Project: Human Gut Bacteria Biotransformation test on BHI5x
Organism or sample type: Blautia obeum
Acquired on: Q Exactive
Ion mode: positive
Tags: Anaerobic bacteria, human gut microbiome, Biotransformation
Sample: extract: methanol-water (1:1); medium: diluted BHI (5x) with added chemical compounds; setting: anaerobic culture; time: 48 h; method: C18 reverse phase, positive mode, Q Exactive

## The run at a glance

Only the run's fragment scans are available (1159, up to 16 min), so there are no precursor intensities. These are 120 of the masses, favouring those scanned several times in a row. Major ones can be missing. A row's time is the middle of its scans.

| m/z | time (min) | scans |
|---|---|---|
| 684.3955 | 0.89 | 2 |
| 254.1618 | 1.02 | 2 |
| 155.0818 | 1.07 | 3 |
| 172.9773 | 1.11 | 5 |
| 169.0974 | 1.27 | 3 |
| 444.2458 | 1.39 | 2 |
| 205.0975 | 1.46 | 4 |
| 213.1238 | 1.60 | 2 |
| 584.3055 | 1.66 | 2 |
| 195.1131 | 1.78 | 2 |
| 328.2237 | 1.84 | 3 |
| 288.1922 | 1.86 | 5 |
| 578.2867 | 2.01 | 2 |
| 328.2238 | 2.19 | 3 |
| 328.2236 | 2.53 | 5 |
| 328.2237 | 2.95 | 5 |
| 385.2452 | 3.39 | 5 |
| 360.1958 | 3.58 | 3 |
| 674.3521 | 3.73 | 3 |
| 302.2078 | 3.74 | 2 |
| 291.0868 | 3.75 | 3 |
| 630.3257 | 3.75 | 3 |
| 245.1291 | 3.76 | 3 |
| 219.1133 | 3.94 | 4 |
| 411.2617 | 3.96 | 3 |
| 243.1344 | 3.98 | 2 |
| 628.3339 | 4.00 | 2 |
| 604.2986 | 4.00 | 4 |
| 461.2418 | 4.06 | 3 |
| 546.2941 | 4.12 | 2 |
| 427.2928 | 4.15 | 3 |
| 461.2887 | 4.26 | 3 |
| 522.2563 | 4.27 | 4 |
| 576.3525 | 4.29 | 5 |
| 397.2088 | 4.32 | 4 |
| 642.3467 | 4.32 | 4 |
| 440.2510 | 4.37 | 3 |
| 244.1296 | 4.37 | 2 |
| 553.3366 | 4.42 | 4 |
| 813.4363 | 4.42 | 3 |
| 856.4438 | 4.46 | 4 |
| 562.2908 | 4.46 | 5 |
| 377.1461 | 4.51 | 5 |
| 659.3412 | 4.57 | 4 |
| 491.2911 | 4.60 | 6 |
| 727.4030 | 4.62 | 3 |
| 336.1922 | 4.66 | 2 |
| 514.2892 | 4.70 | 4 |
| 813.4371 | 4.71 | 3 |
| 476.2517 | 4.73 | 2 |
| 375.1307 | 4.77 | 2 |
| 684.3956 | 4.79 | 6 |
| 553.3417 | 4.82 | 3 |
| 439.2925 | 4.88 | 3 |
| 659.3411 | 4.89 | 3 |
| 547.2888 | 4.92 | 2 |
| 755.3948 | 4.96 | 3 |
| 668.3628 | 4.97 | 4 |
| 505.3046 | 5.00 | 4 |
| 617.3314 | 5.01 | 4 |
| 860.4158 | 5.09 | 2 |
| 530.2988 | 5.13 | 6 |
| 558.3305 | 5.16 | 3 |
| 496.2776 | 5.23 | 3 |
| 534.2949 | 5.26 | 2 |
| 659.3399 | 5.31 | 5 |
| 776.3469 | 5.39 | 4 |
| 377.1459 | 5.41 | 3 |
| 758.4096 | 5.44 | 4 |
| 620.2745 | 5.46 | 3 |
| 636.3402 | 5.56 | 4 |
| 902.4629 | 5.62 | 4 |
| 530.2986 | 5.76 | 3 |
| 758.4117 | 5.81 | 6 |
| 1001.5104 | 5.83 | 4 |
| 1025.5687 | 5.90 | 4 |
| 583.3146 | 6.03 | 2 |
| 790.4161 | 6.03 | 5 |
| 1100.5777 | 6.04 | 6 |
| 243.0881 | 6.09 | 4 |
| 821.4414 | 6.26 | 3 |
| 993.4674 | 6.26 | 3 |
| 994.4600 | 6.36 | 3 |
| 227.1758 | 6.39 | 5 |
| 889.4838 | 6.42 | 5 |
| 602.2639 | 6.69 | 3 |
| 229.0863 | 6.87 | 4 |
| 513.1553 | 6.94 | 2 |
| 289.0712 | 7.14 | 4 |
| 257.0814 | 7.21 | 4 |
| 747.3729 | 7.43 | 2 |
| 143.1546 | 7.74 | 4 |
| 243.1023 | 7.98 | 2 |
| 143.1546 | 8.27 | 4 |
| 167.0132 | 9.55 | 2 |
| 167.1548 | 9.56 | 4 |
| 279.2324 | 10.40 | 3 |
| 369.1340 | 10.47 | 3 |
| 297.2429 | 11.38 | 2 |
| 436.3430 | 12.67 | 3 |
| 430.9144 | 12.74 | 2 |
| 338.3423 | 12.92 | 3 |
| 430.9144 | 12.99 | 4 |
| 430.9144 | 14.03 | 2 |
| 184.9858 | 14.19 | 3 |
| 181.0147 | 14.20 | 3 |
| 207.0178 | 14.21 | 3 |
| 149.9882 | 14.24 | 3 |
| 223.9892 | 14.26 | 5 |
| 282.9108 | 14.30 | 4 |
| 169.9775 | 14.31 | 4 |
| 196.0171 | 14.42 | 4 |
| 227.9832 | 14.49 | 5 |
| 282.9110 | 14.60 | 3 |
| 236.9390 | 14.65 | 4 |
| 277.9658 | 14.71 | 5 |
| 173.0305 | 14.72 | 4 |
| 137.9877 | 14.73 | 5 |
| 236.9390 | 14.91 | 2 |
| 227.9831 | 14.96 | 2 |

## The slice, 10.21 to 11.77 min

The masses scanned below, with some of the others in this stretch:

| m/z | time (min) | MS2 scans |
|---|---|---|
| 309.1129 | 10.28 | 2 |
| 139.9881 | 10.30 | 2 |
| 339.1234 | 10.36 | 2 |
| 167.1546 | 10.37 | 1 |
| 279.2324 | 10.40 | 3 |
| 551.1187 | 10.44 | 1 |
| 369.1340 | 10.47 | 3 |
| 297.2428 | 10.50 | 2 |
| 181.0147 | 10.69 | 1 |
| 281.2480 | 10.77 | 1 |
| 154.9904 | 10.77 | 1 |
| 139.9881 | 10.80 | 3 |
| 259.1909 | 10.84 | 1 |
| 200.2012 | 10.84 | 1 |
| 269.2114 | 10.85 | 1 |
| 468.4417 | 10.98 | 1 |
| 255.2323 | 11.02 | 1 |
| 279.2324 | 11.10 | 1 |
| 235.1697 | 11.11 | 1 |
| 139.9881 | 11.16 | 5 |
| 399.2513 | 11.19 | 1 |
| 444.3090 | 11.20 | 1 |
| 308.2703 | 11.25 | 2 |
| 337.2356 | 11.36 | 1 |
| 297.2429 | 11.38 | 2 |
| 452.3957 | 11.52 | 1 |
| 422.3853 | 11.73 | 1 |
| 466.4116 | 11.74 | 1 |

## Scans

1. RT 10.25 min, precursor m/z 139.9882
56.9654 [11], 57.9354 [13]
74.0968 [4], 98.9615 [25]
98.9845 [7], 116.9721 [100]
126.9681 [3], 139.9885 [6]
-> Reads as inorganic or metal-containing ion. This scan alone may not settle the call.

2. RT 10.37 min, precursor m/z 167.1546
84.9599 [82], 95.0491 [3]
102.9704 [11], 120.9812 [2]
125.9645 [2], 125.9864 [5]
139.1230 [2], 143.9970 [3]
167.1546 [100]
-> Ion formula probably C10H19N2+. The call may need more than this one scan.

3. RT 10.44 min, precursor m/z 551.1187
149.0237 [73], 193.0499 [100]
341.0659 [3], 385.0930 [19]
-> [M+H]+ of C28H22O12, probably O=C(O)c1ccc(C(=O)OCCOC(=O)c2ccc(C(=O)OCCOC(=O)c3ccc(C(=O)O)cc3)cc2)cc1.
Candidates for C28H22O12 [M+H]+, with the chance of each:
  O=C(O)c1ccc(C(=O)OCCOC(=O)c2ccc(C(=O)OCCOC(=O)c3ccc(C(=O)O)cc3)cc2)cc1 74%
  none of these 26%
Peaks:
  385.0930 = C20H17O8+
  193.0499 = C10H9O4+
  149.0237 = C8H5O3+

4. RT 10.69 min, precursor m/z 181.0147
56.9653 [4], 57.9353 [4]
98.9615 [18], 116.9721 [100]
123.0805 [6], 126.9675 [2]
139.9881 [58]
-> Reads as inorganic or metal-containing ion.

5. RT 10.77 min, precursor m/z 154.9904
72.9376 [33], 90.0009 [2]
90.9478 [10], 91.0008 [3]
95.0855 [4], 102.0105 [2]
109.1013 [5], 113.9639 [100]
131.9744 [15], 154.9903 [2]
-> Reads as inorganic or metal-containing ion.

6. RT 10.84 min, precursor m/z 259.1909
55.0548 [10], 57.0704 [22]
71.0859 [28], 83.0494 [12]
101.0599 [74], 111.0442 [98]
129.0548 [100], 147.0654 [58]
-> [M+H]+ of C14H26O4; probably Mono(2-ethylhexyl) adipate, CCCCC(CC)COC(=O)CCCCC(=O)O or a near isomer. Class: Fatty Acyls.
Candidates for C14H26O4 [M+H]+, with the chance of each:
  Mono(2-ethylhexyl) adipate, CCCCC(CC)COC(=O)CCCCC(=O)O 40%
  Diisobutyl adipate, CC(C)COC(=O)CCCCC(=O)OCC(C)C 4%
  none of these 56%
Peaks:
  147.0654 = C6H11O4+
  129.0548 = C6H9O3+
  111.0442 = C6H7O2+
  101.0599 = C5H9O2+
  83.0494 = C5H7O+
  71.0859 = C5H11+
  57.0704 = C4H9+
  55.0548 = C4H7+

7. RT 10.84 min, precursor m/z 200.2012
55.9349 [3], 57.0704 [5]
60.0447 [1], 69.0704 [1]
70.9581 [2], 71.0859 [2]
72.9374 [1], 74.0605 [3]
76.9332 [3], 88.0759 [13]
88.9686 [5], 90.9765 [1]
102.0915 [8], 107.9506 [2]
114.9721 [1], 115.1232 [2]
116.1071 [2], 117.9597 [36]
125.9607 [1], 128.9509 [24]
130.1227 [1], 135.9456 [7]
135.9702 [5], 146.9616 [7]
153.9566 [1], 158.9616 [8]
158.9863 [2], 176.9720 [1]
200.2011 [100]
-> The ion is C12H26NO+.

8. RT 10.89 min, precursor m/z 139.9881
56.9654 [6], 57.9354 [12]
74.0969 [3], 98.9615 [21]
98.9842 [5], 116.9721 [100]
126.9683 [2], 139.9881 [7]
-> Reads as nickel adduct ion (NiC4H6N2+).

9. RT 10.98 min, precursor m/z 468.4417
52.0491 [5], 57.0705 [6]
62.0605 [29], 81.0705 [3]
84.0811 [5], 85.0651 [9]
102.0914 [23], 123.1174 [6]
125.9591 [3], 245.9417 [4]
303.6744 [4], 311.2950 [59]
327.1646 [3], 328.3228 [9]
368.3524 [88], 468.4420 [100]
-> [M+H]+ of C29H57NO3; probably CCCCCCCCCCCCCCCCCC(=O)OCCN1C(C)(C)CC(O)CC1(C)C or a near isomer. Class: Fatty Acyls.
Peaks:
  468.4420 = C29H58NO3+ precursor
  368.3524 = C23H46NO2+
  311.2950 = C20H39O2+
  123.1174 = C9H15+
  102.0914 = C5H12NO+
  85.0651 = C5H9O+
  84.0811 = C5H10N+
  62.0605 = C2H8NO+
  57.0705 = C4H9+

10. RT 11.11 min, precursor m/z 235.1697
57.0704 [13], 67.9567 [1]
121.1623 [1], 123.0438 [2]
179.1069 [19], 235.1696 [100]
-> [M+H]+ of C15H22O2, probably 3,5-Ditert-butyl-4-hydroxybenzaldehyde, CC(C)(C)c1cc(C=O)cc(C(C)(C)C)c1O.
Candidates for C15H22O2 [M+H]+, with the chance of each:
  3,5-Ditert-butyl-4-hydroxybenzaldehyde, CC(C)(C)c1cc(C=O)cc(C(C)(C)C)c1O 88%
  3,5-Di-tert-butylsalicylaldehyde, CC(C)(C)c1cc(C=O)c(O)c(C(C)(C)C)c1 6%
  none of these 6%
Peaks:
  235.1696 = C15H23O2+ precursor
  179.1069 = C11H15O2+
  123.0438 = C7H7O2+
  57.0704 = C4H9+

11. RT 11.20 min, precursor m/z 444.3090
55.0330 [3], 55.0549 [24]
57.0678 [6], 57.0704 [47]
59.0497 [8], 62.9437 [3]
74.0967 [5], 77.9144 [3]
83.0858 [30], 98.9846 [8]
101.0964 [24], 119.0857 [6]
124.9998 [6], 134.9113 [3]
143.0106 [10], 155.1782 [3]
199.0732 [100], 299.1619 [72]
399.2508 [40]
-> C20H47NO7P+; most likely C20H43O7P as [M+NH4]+. No structure assigned.
Peaks:
  399.2508 = C18H40O7P+
  299.1619 = C12H28O6P+
  199.0732 = C6H16O5P+
  143.0106 = C2H8O5P+
  124.9998 = C2H6O4P+
  119.0857 = C9H11+
  101.0964 = C6H13O+
  98.9846 = H4O4P+
  83.0858 = C6H11+
  59.0497 = C3H7O+
  57.0704 = C4H9+
  55.0549 = C4H7+

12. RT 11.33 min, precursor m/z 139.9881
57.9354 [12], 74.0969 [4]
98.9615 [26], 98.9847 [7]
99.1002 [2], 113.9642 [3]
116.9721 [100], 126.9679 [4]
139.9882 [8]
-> Reads as inorganic or metal-containing ion.

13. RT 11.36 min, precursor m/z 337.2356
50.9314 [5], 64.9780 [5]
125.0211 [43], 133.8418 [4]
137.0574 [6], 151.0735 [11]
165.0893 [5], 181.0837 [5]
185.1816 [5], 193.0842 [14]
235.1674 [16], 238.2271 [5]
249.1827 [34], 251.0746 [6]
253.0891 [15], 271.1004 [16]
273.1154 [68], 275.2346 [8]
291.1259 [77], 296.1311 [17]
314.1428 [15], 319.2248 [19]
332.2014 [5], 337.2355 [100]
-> Ion formula probably C18H34NaO4+. This scan alone may not settle the call.

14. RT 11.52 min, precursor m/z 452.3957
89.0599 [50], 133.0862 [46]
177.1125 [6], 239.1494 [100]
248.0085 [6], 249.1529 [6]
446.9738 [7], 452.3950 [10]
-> [M+NH4]+ of C24H50O6; probably CCCCCCCCCCCCCCOCCOCCOCCOCCOCCO or a near isomer. Class: Organooxygen compounds.
Peaks:
  452.3950 = C24H54NO6+ precursor
  239.1494 = C10H23O6+

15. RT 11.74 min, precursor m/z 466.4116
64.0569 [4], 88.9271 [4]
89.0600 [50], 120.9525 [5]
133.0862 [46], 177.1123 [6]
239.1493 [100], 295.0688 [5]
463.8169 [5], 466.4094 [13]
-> C25H56NO6+; most likely C25H52O6 as [M+NH4]+. No structure assigned.
Candidates for C25H52O6 [M+NH4]+, with the chance of each:
  CCCCCCCCCCCCCCCOCCOCCOCCOCCOCCO 29%
  CCCCCCCCCCCCCC(C)OCCOCCOCCOCCOCCO (in silico) 6%
  none of these 65%
Peaks:
  466.4094 = C25H56NO6+ precursor
  239.1493 = C10H23O6+

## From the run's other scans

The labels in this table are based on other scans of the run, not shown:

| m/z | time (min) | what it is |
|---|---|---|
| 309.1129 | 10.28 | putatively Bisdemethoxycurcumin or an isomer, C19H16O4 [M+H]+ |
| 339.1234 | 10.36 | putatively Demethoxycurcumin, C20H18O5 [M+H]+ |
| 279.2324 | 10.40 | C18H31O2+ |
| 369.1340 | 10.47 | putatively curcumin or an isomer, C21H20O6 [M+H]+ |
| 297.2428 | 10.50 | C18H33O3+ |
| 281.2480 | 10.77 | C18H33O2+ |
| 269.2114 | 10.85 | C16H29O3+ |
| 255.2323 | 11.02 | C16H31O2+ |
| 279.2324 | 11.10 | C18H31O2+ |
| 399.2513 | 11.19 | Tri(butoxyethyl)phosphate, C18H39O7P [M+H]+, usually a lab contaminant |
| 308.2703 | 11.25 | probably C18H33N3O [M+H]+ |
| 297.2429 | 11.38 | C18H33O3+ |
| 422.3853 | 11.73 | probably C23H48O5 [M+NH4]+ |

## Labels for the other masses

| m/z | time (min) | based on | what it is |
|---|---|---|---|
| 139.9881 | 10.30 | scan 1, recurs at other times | probably an inorganic or metal-containing ion (perhaps background, or a peak's tail) |
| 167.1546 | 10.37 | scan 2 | tentatively C10H19N2+ |
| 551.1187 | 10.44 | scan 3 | likely O=C(O)c1ccc(C(=O)OCCOC(=O)c2ccc(C(=O)OCCOC(=O)c3ccc(C(=O)O)cc3)cc2)cc1, C28H22O12 [M+H]+, usually a lab contaminant |
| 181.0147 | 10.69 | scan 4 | probably an inorganic or metal-containing ion |
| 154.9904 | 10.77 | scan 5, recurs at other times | probably an inorganic or metal-containing ion (perhaps background, or a peak's tail) |
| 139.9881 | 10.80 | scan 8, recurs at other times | probably a nickel adduct ion (perhaps background, or a peak's tail) |
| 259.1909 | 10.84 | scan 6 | likely Mono(2-ethylhexyl) adipate or an isomer, C14H26O4 [M+H]+, usually a lab contaminant |
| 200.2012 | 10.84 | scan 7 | probably C12H26NO+ |
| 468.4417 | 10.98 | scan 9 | likely CCCCCCCCCCCCCCCCCC(=O)OCCN1C(C)(C)CC(O)CC1(C)C or an isomer, C29H57NO3 [M+H]+, usually a lab contaminant |
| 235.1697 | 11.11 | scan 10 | likely 3,5-Ditert-butyl-4-hydroxybenzaldehyde, C15H22O2 [M+H]+, usually a lab contaminant |
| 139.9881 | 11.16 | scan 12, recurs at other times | probably an inorganic or metal-containing ion (perhaps background, or a peak's tail) |
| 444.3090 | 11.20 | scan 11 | probably C20H43O7P [M+NH4]+ |
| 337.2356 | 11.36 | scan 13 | tentatively C18H34NaO4+ |
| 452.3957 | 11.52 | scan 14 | likely CCCCCCCCCCCCCCOCCOCCOCCOCCOCCO or an isomer, C24H50O6 [M+NH4]+, usually a lab contaminant |
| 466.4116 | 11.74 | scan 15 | probably C25H52O6 [M+NH4]+ |